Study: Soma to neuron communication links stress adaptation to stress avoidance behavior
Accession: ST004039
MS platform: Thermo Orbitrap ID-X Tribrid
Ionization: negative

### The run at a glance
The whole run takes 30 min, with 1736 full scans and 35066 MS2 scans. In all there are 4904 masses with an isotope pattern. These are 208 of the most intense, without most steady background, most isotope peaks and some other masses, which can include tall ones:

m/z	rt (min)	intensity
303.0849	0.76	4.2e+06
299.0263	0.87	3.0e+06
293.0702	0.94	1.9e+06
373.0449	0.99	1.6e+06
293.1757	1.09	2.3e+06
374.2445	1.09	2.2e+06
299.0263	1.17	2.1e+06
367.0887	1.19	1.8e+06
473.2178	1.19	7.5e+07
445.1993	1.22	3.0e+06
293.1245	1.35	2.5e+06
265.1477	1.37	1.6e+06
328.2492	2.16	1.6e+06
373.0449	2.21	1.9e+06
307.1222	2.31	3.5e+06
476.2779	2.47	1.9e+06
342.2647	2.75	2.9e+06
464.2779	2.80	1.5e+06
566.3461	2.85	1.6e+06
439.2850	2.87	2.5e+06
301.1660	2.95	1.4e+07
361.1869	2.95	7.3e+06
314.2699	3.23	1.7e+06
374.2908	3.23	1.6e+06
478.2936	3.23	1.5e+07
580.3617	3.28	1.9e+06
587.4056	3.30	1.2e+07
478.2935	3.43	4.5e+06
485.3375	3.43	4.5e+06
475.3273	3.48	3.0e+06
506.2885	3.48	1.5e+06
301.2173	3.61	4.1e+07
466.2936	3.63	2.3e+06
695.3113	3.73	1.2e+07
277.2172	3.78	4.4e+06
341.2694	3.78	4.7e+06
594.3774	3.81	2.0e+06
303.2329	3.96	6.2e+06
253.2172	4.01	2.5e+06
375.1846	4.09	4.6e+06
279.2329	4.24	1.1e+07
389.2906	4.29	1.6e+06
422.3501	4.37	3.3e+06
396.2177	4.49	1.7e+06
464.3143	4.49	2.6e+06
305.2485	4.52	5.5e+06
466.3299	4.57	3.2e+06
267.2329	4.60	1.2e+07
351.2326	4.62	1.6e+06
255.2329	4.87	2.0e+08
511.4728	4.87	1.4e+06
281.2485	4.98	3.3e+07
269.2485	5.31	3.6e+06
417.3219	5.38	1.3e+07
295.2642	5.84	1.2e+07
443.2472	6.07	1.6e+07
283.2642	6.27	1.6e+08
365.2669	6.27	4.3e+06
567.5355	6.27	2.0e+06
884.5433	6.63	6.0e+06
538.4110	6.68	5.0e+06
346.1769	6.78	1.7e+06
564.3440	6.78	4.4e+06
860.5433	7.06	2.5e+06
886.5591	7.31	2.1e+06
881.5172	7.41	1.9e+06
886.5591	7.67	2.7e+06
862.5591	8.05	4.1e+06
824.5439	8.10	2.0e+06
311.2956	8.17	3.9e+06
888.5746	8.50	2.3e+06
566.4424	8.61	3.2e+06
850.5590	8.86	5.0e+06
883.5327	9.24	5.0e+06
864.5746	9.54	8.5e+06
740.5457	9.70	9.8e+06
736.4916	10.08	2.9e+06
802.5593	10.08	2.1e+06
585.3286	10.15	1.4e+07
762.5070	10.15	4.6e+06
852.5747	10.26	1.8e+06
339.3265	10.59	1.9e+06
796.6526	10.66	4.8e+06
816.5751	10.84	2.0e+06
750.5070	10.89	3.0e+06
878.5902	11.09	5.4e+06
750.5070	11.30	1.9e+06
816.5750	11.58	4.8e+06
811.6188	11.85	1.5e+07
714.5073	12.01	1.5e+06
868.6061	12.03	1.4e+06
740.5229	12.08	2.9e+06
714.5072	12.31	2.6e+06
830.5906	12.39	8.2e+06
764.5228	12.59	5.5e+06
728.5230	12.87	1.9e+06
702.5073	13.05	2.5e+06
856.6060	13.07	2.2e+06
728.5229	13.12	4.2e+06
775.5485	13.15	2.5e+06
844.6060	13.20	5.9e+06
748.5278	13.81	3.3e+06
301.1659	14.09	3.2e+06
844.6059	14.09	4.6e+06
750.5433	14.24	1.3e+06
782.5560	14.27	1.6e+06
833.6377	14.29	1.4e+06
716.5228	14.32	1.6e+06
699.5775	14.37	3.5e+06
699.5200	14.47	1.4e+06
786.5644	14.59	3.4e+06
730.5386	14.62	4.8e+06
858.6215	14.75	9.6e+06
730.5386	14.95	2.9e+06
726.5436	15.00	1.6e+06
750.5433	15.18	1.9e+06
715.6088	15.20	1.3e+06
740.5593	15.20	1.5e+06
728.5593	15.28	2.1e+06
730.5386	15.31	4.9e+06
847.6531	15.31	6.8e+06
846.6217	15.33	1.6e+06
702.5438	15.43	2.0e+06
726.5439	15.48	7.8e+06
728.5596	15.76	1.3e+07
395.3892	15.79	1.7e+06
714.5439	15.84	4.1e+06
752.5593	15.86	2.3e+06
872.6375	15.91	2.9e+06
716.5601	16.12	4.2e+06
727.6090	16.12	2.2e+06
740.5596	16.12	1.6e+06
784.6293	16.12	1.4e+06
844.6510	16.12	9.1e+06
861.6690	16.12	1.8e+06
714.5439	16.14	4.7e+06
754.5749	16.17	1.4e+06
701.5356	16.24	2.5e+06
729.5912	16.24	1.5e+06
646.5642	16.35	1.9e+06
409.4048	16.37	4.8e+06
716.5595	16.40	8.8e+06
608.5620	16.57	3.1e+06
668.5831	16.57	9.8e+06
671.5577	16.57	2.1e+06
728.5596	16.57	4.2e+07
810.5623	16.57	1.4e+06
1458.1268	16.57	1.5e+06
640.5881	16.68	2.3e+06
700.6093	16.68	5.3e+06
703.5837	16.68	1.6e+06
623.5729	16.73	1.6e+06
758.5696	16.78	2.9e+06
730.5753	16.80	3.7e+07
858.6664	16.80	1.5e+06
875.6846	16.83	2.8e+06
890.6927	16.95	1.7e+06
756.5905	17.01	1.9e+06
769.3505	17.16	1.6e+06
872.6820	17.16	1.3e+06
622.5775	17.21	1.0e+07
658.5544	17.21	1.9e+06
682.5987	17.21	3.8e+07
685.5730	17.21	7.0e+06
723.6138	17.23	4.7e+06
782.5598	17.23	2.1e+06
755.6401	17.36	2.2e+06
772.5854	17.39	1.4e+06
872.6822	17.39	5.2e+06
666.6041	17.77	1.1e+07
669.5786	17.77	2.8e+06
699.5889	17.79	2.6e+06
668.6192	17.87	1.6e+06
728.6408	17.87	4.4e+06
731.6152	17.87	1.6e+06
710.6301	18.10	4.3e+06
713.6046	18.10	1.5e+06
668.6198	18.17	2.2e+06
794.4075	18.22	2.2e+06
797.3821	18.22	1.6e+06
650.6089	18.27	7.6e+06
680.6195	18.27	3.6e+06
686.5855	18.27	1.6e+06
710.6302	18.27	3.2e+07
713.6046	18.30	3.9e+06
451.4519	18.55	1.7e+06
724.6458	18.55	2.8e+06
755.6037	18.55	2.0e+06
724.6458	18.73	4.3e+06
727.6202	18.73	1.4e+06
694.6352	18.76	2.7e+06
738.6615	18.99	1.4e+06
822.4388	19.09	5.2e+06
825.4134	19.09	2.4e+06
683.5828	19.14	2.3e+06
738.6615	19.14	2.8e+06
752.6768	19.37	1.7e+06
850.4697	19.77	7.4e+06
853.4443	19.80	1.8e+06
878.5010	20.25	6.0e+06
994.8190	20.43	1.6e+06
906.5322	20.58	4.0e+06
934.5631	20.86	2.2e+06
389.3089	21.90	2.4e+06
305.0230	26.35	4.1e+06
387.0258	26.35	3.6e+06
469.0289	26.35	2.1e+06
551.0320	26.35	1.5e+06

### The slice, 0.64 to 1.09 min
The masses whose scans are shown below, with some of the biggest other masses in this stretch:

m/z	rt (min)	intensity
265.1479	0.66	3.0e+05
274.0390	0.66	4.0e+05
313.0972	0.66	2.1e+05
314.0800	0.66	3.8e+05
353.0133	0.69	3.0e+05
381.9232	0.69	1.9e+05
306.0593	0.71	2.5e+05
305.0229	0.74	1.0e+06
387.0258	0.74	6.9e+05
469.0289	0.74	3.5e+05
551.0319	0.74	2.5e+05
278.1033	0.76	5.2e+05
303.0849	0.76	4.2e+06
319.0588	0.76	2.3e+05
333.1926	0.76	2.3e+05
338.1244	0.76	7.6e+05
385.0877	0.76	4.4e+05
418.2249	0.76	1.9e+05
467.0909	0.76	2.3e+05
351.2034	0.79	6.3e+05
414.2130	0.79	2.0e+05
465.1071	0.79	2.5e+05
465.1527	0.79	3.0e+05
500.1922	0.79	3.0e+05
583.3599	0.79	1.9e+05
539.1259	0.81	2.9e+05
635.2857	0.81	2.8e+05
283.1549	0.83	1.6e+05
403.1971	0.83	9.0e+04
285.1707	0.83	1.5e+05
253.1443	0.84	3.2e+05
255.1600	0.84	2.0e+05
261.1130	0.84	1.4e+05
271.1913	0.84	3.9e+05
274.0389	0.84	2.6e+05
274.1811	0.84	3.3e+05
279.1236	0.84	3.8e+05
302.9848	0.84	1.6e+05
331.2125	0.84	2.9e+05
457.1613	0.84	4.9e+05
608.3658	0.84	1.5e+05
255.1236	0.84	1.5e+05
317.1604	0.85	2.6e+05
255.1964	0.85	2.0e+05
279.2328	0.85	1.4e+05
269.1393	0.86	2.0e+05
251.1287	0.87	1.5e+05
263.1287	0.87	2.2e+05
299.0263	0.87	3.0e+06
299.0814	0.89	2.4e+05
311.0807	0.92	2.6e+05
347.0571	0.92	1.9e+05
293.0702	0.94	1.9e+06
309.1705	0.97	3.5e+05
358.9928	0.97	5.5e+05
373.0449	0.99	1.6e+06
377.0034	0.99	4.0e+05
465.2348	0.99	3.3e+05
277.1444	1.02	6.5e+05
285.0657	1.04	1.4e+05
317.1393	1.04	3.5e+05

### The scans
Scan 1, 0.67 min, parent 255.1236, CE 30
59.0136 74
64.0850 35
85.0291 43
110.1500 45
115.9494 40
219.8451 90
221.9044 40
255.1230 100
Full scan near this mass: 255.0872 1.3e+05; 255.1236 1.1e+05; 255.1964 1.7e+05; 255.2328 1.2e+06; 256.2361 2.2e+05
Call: Best ion formula, uncertain: C13H19O5-. The spectrum may be mixed.

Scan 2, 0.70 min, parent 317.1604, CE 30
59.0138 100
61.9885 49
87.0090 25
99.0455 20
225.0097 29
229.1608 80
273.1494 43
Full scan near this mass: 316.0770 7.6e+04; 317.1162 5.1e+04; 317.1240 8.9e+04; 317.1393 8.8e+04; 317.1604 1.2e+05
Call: The ion is C15H25O7-. A better scan would help confirm this. Some main peaks are unassigned, so the spectrum may be mixed. The spectrum may be mixed.

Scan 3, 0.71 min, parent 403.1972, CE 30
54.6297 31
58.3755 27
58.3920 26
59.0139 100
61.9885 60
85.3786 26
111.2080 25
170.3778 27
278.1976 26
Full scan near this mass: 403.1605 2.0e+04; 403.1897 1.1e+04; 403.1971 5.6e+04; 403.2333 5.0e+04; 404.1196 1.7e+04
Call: Best ion formula, uncertain: C19H31O9-. A better scan would help confirm this. Some main peaks are unassigned, so the spectrum may be mixed. The spectrum may be mixed.

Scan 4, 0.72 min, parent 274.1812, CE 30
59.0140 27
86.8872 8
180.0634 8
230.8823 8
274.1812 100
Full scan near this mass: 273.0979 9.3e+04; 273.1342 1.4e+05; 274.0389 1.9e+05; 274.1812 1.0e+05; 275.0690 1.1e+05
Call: Best ion formula, uncertain: C17H24NO2-. (p = 0.72) The spectrum may be mixed.
Peak formulas, by exact mass: 59.0140: C2H3O2- | 274.1812: precursor

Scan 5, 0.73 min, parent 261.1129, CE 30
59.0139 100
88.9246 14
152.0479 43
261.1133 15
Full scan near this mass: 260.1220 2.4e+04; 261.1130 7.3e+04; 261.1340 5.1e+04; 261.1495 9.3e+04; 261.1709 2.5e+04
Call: C15H17O4-; most likely C15H18O4 as [M-H]-. No structure assigned. (p = 0.75) The spectrum may be mixed.
Peak formulas, by exact mass: 59.0139: C2H3O2- | 152.0479: C8H8O3-• | 261.1133: precursor

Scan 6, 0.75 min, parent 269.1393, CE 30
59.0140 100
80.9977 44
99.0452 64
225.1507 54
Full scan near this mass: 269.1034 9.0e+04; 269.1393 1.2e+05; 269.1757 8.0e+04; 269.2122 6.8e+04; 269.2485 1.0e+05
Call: The ion is C14H21O5-. (p = 0.94).
Peak formulas, by exact mass: 59.0140: C2H3O2- | 80.9977: C4HO2- | 99.0452: C5H7O2-

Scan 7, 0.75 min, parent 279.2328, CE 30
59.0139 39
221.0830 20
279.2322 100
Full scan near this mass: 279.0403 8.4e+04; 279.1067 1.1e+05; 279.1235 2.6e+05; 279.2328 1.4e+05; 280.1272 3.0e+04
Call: Best ion formula, uncertain: C18H31O2-. A better scan would help confirm this. (p = 0.88) The spectrum may be mixed.
Peak formulas, by exact mass: 59.0139: C2H3O2- | 279.2322: precursor

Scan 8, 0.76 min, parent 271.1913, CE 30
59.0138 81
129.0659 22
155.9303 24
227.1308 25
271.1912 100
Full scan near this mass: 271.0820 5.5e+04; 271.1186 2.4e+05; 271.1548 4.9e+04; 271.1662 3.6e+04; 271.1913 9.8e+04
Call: The ion is C15H27O4-. (p = 0.94).
Peak formulas, by exact mass: 59.0138: C2H3O2- | 271.1912: precursor

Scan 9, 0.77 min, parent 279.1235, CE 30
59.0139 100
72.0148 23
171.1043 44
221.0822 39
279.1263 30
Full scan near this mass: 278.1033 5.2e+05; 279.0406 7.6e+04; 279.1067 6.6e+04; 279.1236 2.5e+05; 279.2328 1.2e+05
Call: Best ion formula, uncertain: C15H19O5-. (p = 0.53) The spectrum may be mixed.
Peak formulas, by exact mass: 59.0139: C2H3O2- | 221.0822: C12H13O4- (loss of C3H6O) | 279.1263: precursor

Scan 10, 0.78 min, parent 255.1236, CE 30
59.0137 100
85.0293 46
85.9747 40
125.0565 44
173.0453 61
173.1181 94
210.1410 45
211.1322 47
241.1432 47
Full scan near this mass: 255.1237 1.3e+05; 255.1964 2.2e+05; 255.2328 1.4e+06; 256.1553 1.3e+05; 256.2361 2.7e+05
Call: The ion is C13H19O5-. (p = 1.00).
Peak formulas, by exact mass: 59.0137: C2H3O2- | 85.0293: C4H5O2- | 173.0453: C7H9O5- (loss of C6H10) | 173.1181: C9H17O3- (loss of C4H2O2)

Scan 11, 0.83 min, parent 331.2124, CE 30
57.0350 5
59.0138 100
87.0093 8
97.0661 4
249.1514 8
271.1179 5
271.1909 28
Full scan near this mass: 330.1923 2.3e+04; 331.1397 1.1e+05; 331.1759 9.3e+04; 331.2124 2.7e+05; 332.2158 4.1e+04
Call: The ion is C17H31O6-. (p = 0.91).
Peak formulas, by exact mass: 57.0350: C3H5O- | 59.0138: C2H3O2- | 87.0093: C3H3O3- | 97.0661: C6H9O- | 271.1909: C15H27O4- (loss of C2H4O2)

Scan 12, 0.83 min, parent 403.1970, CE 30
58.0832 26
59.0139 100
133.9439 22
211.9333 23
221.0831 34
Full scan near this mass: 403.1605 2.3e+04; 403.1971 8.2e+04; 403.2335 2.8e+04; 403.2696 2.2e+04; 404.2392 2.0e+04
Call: Best ion formula, uncertain: C19H31O9-.

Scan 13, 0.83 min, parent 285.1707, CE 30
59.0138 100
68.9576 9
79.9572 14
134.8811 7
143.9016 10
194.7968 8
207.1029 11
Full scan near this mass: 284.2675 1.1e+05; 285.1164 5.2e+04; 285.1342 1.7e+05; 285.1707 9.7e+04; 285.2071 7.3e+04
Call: The ion is C15H25O5-. A better scan would help confirm this. (p = 0.92) The spectrum may be mixed.
Peak formulas, by exact mass: 59.0138: C2H3O2- | 207.1029: C12H15O3-

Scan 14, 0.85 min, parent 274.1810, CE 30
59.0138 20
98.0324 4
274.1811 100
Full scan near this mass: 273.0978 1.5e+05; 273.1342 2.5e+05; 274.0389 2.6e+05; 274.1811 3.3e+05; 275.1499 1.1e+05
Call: Best ion formula, uncertain: C17H24NO2-. A better scan would help confirm this. (p = 0.88).
Peak formulas, by exact mass: 59.0138: C2H3O2- | 274.1811: precursor

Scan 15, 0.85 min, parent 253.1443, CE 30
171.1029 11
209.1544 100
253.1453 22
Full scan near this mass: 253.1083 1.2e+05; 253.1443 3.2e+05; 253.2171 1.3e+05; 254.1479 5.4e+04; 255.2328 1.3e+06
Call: C14H21O4-; most likely C14H22O4 as [M-H]-. No structure assigned. (p = 0.87).
Peak formulas, by exact mass: 171.1029: C9H15O3- (loss of C5H6O) | 209.1544: C13H21O2- (loss of CO2) | 253.1453: precursor

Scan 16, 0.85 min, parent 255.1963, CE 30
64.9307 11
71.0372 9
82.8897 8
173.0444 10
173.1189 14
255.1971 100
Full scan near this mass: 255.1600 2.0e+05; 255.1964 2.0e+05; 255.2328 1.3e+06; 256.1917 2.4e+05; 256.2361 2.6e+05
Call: The ion is C15H27O3-. The spectrum may be mixed.

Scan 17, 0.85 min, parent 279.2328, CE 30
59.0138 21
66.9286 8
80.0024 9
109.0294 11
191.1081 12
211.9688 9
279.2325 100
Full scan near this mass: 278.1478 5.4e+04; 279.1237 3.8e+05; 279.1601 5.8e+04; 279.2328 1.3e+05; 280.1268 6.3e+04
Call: The ion is C18H31O2-. A better scan would help confirm this. The spectrum may be mixed.

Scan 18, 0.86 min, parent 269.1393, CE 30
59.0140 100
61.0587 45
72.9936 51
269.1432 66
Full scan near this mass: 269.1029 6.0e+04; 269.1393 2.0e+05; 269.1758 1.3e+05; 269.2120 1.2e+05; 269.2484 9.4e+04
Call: Best ion formula, uncertain: C14H21O5-. (p = 0.90) The spectrum may be mixed.
Peak formulas, by exact mass: 59.0140: C2H3O2- | 72.9936: C2HO3-

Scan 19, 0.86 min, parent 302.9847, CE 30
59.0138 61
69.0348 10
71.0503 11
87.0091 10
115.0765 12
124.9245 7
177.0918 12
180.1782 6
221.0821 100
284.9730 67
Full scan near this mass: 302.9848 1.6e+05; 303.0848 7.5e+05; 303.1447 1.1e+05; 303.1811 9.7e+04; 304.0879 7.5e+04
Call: Unassigned. The spectrum may be mixed.

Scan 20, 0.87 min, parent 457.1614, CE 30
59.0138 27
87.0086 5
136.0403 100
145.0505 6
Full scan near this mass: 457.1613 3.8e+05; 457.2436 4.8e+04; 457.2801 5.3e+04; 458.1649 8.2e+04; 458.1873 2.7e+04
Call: Formula candidates: C23H25N2O8- 0.85. If right, neutral C23H26N2O8, [M-H]-. If C23H25N2O8-: assigned ions: 145.0505 C6H9O4-, 136.0403 C7H6NO2-, 87.0086 C3H3O3-, 59.0138 C2H3O2-.

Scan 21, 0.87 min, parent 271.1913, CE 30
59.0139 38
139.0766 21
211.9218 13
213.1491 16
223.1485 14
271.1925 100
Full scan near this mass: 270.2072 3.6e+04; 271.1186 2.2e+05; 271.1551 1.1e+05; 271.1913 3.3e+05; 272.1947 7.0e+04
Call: The ion is C15H27O4-. (p = 0.98).
Peak formulas, by exact mass: 59.0139: C2H3O2- | 139.0766: C8H11O2- | 213.1491: C12H21O3- (loss of C3H6O) | 271.1925: precursor

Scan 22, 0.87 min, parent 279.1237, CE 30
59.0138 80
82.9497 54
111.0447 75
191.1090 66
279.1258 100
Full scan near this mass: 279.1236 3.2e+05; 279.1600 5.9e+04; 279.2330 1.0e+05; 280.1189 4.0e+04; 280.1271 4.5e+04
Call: The ion is C15H19O5-. (p = 0.93).
Peak formulas, by exact mass: 59.0138: C2H3O2- | 111.0447: C6H7O2- | 279.1258: precursor

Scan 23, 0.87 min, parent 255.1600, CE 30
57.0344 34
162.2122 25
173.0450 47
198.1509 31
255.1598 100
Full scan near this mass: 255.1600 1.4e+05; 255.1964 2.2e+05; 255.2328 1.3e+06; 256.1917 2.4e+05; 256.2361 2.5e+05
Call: Best ion formula, uncertain: C14H23O4-. The spectrum may be mixed.

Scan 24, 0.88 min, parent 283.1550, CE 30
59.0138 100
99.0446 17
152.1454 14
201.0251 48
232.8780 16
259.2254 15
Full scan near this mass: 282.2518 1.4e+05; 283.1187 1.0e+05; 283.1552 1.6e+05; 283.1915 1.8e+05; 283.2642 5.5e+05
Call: Best ion formula, uncertain: C15H23O5-. A better scan would help confirm this. (p = 0.89) The spectrum may be mixed.
Peak formulas, by exact mass: 59.0138: C2H3O2- | 99.0446: C5H7O2-

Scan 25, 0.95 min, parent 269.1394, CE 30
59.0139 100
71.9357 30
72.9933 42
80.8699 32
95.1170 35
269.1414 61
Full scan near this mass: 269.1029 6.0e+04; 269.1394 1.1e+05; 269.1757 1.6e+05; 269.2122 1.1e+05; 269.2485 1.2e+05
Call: Best ion formula, uncertain: C14H21O5-. (p = 0.88) The spectrum may be mixed.
Peak formulas, by exact mass: 59.0139: C2H3O2- | 72.9933: C2HO3- | 269.1414: precursor

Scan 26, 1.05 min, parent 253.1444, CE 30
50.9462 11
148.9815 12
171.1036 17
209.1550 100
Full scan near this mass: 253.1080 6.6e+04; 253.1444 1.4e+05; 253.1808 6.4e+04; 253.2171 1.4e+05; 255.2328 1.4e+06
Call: C14H21O4-; most likely C14H22O4 as [M-H]-. No structure assigned. (p = 0.82) The spectrum may be mixed.
Peak formulas, by exact mass: 171.1036: C9H15O3- (loss of C5H6O) | 209.1550: C13H21O2- (loss of CO2)
Ranked candidates for C14H22O4 [M-H]-: C=C1C(=O)OC(CCCCCCCC)C1C(=O)O: 0.26 | 4-methyl-2-octyl-5-oxo-2H-furan-3-carboxylic acid, CCCCCCCCC1OC(=O)C(C)=C1C(=O)O: 0.05 | C=C1C(=O)OC(CCCCCCC)C1(C)C(=O)O: 0.03 | other: 0.66

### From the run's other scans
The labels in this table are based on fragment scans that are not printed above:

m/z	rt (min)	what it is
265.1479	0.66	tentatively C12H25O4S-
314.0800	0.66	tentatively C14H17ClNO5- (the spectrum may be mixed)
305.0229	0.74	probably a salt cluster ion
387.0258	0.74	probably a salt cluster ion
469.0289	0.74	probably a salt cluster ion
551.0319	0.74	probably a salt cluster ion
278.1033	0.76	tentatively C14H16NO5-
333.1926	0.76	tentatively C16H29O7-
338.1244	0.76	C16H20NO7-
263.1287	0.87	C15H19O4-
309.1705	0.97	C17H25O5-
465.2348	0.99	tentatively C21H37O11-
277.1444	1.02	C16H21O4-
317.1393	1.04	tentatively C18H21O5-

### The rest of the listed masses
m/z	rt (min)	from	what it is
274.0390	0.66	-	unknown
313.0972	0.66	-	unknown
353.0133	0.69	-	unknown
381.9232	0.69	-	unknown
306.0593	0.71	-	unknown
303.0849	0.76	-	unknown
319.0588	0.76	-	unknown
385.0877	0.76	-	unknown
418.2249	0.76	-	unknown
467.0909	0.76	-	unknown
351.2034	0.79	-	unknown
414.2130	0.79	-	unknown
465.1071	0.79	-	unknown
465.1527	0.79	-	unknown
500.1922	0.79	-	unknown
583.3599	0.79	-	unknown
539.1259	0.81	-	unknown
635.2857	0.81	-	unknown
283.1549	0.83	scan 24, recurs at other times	tentatively C15H23O5- (the spectrum may be mixed) (perhaps background, or a peak's tail)
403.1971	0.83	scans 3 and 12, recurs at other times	tentatively C19H31O9- (the spectrum may be mixed) (perhaps background, or a peak's tail)
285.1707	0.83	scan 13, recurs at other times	probably C15H25O5- (the spectrum may be mixed) (perhaps background, or a peak's tail)
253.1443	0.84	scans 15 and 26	probably C14H22O4 [M-H]-
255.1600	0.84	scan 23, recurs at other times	tentatively C14H23O4- (the spectrum may be mixed) (perhaps background, or a peak's tail)
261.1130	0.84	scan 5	probably C15H18O4 [M-H]- (the spectrum may be mixed)
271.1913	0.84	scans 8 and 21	C15H27O4-
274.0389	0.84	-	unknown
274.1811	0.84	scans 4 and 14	tentatively C17H24NO2- (the spectrum may be mixed)
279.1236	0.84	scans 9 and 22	tentatively C15H19O5- (the spectrum may be mixed)
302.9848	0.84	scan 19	unknown
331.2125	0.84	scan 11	C17H31O6-
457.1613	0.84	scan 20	unknown
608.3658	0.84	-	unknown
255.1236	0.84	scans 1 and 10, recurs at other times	tentatively C13H19O5- (the spectrum may be mixed) (perhaps background, or a peak's tail)
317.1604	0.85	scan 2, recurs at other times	probably C15H25O7- (the spectrum may be mixed) (perhaps background, or a peak's tail)
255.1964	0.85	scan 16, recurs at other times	probably C15H27O3- (the spectrum may be mixed) (perhaps background, or a peak's tail)
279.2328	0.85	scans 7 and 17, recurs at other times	tentatively C18H31O2- (the spectrum may be mixed) (perhaps background, or a peak's tail)
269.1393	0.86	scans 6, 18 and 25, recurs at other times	C14H21O5- (perhaps background, or a peak's tail)
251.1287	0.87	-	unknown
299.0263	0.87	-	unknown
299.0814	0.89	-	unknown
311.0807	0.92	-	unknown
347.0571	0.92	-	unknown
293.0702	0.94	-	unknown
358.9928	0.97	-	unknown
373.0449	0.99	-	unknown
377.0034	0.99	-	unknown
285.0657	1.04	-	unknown